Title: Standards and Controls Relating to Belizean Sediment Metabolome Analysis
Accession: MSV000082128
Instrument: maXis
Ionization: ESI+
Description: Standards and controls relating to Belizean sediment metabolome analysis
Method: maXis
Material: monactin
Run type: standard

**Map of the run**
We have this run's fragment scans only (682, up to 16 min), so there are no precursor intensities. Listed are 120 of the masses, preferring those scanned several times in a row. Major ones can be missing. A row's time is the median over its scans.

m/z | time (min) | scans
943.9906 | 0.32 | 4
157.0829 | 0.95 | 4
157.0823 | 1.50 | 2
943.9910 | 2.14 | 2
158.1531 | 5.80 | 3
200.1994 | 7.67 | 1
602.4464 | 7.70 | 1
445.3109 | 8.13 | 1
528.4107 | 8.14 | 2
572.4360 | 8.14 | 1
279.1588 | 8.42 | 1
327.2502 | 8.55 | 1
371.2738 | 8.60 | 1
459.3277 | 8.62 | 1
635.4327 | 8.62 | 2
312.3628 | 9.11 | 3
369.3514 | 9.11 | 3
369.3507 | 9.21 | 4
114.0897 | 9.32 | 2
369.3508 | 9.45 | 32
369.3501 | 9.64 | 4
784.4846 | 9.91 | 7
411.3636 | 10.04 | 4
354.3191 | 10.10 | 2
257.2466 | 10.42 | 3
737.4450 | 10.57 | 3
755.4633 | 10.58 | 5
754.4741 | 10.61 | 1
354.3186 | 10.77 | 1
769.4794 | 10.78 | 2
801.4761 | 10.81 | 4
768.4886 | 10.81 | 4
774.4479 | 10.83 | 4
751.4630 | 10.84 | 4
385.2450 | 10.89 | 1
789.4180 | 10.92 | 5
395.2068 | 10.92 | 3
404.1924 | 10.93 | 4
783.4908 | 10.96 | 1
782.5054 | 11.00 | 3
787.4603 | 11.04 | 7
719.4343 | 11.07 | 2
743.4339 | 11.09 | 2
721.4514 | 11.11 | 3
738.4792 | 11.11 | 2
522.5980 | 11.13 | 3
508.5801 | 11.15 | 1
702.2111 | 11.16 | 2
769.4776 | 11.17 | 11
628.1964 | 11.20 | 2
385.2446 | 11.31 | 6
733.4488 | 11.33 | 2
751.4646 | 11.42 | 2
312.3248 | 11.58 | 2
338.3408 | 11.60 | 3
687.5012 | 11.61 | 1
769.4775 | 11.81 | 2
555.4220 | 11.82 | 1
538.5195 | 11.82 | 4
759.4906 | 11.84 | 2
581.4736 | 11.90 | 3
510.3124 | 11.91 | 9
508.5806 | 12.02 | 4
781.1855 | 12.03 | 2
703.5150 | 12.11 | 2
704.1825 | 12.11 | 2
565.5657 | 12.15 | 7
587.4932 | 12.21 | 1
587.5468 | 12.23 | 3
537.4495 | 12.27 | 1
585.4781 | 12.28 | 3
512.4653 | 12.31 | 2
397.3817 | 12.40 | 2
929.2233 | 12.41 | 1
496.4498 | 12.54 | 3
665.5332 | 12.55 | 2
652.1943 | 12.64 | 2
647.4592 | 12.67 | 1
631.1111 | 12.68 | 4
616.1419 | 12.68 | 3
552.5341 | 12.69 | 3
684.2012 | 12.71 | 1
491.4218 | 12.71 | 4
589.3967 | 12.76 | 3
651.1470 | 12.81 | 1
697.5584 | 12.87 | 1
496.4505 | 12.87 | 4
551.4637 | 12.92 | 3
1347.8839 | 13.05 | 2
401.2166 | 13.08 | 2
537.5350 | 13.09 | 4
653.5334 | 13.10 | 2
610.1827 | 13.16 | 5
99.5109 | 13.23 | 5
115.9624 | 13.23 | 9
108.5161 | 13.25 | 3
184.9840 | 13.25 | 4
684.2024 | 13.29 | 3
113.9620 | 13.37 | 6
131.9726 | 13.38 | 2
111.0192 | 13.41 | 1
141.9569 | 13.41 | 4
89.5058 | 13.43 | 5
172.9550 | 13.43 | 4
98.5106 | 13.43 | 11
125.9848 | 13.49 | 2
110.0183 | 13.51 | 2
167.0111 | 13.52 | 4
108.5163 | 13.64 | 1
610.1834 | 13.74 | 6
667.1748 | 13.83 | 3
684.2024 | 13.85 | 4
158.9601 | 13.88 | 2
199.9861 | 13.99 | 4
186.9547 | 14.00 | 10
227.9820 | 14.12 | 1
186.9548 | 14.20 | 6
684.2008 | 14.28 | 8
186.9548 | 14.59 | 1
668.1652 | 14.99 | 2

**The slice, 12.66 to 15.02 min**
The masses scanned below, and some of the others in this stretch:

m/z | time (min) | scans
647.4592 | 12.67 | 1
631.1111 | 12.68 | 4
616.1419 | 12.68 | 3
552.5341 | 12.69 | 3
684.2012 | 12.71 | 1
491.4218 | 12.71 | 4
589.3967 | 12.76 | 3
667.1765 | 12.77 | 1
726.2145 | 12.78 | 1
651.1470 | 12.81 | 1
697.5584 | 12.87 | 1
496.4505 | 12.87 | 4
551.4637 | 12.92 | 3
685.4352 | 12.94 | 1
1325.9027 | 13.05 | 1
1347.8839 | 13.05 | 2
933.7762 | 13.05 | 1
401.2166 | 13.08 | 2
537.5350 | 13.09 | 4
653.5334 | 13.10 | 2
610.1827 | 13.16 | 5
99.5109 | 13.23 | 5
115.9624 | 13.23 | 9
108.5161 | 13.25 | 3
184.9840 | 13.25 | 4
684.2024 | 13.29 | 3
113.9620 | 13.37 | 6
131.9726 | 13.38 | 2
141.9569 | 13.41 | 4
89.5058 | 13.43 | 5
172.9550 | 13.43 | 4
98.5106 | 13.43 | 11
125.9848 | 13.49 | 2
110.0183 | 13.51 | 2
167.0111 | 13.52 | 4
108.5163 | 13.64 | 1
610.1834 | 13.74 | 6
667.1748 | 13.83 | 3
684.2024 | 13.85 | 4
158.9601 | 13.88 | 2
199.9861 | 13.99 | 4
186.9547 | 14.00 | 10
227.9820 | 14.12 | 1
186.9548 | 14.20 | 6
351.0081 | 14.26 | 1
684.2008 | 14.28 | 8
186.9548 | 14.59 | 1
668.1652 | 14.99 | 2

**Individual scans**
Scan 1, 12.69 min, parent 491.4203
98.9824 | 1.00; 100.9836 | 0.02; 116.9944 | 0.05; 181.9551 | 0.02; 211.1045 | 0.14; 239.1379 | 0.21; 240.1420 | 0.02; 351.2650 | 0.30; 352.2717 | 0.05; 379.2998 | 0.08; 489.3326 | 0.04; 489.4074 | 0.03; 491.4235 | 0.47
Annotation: Likely formula C28H59O4P ([M+H]+, ion C28H60O4P+). Much of the strong signal is not assigned to this ion.

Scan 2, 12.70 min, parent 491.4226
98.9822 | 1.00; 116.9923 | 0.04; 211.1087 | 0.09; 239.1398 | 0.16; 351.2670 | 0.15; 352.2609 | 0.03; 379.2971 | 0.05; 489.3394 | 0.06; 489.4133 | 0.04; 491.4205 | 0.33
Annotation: Likely formula C28H59O4P ([M+H]+, ion C28H60O4P+). Much of the strong signal is not assigned to this ion.

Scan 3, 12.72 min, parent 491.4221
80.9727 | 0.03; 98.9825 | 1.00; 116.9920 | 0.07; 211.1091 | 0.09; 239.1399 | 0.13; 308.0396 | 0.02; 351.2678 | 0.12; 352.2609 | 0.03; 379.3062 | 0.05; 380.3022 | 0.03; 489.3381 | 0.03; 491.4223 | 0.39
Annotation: Likely formula C28H59O4P ([M+H]+, ion C28H60O4P+). Class: Organic phosphoric acids and derivatives.
Fragment ions:
98.9825: H4O4P+
239.1399: C10H24O4P+
491.4223: C28H60O4P+ precursor
Candidates for C28H59O4P [M+H]+, with the chance of each:
didecyl octyl phosphate, CCCCCCCCCCOP(=O)(OCCCCCCCC)OCCCCCCCCCC 0.40
decyl dinonyl phosphate, CCCCCCCCCCOP(=O)(OCCCCCCCCC)OCCCCCCCCC 0.04
dodecyl dioctyl phosphate, CCCCCCCCCCCCOP(=O)(OCCCCCCCC)OCCCCCCCC 0.04
ditetradecyl hydrogen phosphate, CCCCCCCCCCCCCCOP(=O)(O)OCCCCCCCCCCCCCC 0.04
something else 0.48

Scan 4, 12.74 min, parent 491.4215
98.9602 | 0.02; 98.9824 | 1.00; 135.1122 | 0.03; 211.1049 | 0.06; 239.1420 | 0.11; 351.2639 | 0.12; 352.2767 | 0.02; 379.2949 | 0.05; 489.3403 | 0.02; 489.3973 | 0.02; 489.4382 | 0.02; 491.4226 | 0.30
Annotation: Likely formula C28H59O4P ([M+H]+, ion C28H60O4P+). Much of the strong signal is not assigned to this ion.

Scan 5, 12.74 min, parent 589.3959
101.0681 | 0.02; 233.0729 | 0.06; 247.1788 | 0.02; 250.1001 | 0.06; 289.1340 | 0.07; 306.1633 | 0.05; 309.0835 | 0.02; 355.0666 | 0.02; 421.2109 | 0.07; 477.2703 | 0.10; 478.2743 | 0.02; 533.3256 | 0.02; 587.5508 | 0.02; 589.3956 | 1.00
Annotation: [M+H]+ of C33H56N4OS2; best candidate, uncertain: CCCCCCCCSc1nc(Nc2cc(C(C)(C)C)c(O)c(C(C)(C)C)c2)nc(SCCCCCCCC)n1. Class: Thioethers.
Fragment ions:
233.0729: C12H13N2OS+
247.1788: C15H23N2O+
250.1001: C12H16N3OS+
289.1340: C16H21N2OS+
306.1633: C13H28N3OS2+
477.2703: C25H41N4OS2+
589.3956: C33H57N4OS2+ precursor
Candidates for C33H56N4OS2 [M+H]+, with the chance of each:
CCCCCCCCSc1nc(Nc2cc(C(C)(C)C)c(O)c(C(C)(C)C)c2)nc(SCCCCCCCC)n1 0.68
something else 0.32

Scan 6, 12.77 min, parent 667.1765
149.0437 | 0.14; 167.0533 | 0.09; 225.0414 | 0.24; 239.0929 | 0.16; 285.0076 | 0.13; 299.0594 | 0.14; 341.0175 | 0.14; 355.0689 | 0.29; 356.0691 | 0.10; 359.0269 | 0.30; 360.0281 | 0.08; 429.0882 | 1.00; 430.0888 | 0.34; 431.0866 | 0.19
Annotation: Likely siloxane background ion.

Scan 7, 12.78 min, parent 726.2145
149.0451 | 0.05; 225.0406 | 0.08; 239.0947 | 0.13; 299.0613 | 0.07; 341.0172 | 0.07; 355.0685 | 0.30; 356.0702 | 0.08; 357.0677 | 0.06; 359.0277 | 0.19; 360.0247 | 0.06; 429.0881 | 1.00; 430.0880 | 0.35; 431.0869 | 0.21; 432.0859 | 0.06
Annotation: Likely siloxane background ion.

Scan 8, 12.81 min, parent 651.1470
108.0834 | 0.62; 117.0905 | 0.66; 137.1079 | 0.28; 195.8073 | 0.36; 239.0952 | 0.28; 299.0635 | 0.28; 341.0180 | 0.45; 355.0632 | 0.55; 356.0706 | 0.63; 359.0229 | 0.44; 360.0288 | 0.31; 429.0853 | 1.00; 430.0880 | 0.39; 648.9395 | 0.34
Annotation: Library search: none. No formula scored well. Fragments with one fitting formula: 117.0905 C6H13O2+.

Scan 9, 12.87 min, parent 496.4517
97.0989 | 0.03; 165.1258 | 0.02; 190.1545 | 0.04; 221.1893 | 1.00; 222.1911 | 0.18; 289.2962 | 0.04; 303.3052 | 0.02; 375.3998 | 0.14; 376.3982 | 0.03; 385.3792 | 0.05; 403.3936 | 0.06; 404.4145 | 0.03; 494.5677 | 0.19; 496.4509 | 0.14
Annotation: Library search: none. Ranked ion formulas (unconfirmed): C34H58NO+ 0.58. Top candidate: [M+H]+ of C34H57NO. Under C34H58NO+: peaks explained: 385.3792 C28H49+, 221.1893 C15H25O+.

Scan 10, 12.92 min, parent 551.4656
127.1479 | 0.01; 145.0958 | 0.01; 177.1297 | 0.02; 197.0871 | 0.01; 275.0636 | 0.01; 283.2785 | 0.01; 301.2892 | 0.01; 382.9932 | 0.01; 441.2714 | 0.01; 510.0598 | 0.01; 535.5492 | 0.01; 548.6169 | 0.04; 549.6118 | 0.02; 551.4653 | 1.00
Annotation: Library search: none. No formula scored well. Fragments with one fitting formula: 145.0958 C6H13N2O2+, 127.1479 C9H19+.

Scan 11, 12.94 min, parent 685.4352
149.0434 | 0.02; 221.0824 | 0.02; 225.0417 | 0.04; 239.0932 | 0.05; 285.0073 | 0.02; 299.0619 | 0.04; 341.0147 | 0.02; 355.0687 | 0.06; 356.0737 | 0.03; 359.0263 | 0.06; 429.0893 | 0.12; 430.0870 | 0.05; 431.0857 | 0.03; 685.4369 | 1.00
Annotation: Likely siloxane background ion.

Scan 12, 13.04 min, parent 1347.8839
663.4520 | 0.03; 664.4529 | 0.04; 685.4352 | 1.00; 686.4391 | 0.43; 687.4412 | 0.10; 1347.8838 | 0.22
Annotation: Tentative composition C84H126NaO8P2+. This ion alone may not settle the call. Much of the strong signal is not assigned to this ion.

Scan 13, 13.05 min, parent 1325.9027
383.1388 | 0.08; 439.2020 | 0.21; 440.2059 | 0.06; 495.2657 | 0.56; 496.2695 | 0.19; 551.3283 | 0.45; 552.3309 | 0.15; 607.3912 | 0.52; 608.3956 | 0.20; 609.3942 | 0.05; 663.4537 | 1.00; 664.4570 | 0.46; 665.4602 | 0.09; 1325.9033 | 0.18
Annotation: The ion is C84H127O8P2+. This ion alone may not settle the call. Much of the strong signal is not assigned to this ion.

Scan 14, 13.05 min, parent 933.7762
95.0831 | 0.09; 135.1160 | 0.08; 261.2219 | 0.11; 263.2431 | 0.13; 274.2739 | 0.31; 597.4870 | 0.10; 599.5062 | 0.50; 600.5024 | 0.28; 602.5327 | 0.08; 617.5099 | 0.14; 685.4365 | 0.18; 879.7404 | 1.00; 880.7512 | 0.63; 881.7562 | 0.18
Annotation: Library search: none. No formula scored well. Losses from the precursor: 3 H2O to 879.7404. Fragments with one fitting formula: 135.1160 C10H15+.

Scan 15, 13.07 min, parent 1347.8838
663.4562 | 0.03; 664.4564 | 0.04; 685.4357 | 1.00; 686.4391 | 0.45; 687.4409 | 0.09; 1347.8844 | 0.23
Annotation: Tentative composition C84H126NaO8P2+. This ion alone may not settle the call. Much of the strong signal is not assigned to this ion.

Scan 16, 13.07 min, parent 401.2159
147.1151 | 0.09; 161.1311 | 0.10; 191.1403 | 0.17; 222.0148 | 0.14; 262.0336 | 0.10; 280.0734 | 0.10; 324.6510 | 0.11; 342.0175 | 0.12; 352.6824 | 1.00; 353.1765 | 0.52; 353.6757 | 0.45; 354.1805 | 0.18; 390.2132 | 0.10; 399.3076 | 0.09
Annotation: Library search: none. No formula scored well. Fragments with one fitting formula: 161.1311 C12H17+, 147.1151 C11H15+.

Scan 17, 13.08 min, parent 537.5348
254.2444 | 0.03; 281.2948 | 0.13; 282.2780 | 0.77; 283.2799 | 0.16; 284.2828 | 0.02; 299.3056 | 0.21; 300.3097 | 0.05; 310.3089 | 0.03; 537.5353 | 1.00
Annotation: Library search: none. Ranked ion formulas (unconfirmed): C34H69N2O2+ 0.26.

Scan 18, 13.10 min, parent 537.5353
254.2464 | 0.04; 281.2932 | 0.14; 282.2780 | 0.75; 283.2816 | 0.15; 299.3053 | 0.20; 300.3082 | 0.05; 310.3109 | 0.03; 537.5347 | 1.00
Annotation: Tentatively N-[2-(hexadecanoylamino)ethyl]hexadecanamide, CCCCCCCCCCCCCCCC(=O)NCCNC(=O)CCCCCCCCCCCCCCC or a related isomer (C34H68N2O2, [M+H]+). Class: Fatty Acyls. This scan alone may not settle the call.
Fragment ions:
254.2464: C16H32NO+
281.2932: C18H37N2+
282.2780: C18H36NO+
537.5347: C34H69N2O2+ precursor

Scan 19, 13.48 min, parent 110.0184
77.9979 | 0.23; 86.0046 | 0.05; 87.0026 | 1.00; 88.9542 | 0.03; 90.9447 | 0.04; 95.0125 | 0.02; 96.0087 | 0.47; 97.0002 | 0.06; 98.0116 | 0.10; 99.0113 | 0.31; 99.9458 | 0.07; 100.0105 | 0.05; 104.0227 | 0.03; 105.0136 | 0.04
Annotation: Likely inorganic or metal-containing ion.

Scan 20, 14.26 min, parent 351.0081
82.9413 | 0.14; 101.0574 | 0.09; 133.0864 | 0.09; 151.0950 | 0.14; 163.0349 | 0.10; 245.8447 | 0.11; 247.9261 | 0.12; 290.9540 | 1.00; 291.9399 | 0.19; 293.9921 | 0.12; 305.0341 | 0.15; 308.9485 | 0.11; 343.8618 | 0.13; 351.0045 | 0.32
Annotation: Likely inorganic or metal-containing ion. This scan alone may not settle the call.

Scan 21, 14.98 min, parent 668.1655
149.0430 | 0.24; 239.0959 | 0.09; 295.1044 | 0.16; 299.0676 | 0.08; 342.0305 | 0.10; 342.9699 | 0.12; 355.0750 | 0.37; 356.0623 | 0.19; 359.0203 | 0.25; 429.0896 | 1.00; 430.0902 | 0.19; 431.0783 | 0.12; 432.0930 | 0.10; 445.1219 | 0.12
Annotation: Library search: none. Ranked ion formulas (unconfirmed): C26H38NO15S2+ 0.78. Under C26H38NO15S2+: fragments: 432.0930 C17H22NO10S+, 429.0896 C11H25O15S+, 359.0203 C17H11O7S+, 356.0623 C11H18NO10S+, 355.0750 C23H15O2S+, 342.0305 C6H16NO13S+, 299.0676 C20H11O3+, 149.0430 C5H9O5+.

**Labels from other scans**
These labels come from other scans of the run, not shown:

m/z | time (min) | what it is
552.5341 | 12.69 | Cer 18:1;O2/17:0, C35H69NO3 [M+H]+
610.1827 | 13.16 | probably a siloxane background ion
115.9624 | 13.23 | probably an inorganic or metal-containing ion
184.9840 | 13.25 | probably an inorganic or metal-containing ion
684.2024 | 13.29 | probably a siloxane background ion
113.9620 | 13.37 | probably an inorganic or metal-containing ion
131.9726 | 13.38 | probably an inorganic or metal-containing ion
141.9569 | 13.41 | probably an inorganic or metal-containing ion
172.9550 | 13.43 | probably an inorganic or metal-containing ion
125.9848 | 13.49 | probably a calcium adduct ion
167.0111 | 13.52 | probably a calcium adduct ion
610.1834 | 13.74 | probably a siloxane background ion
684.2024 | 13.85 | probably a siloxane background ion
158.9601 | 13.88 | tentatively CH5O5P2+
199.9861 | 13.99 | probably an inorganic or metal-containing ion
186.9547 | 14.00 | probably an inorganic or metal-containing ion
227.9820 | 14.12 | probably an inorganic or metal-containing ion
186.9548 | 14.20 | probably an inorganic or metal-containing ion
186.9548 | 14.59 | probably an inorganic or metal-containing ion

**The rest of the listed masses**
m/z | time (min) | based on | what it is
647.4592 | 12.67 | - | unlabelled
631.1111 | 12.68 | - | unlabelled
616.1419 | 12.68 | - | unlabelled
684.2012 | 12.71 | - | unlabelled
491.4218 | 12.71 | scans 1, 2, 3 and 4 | probably C28H59O4P [M+H]+ (the spectrum may be mixed)
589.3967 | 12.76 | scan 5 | tentatively CCCCCCCCSc1nc(Nc2cc(C(C)(C)C)c(O)c(C(C)(C)C)c2)nc(SCCCCCCCC)n1, C33H56N4OS2 [M+H]+, usually a lab contaminant
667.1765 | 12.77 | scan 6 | probably a siloxane background ion
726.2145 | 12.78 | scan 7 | probably a siloxane background ion
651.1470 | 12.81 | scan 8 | unlabelled
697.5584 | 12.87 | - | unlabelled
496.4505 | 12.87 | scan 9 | unlabelled
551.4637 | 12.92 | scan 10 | unlabelled
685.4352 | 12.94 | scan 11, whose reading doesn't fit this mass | unlabelled
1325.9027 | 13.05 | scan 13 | probably C84H127O8P2+ (the spectrum may be mixed)
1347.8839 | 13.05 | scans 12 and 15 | tentatively C84H126NaO8P2+ (the spectrum may be mixed)
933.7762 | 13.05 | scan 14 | unlabelled
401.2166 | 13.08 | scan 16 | unlabelled
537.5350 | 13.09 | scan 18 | tentatively N-[2-(hexadecanoylamino)ethyl]hexadecanamide or an isomer, C34H68N2O2 [M+H]+, usually a lab contaminant
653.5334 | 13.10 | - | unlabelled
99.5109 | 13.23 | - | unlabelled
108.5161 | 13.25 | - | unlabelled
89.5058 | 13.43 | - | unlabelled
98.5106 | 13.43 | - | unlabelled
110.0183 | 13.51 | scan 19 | probably an inorganic or metal-containing ion
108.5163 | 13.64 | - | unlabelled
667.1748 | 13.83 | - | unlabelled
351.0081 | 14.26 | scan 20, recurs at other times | probably an inorganic or metal-containing ion (perhaps background, or a peak's tail)
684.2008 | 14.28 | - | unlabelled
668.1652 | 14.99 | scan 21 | unlabelled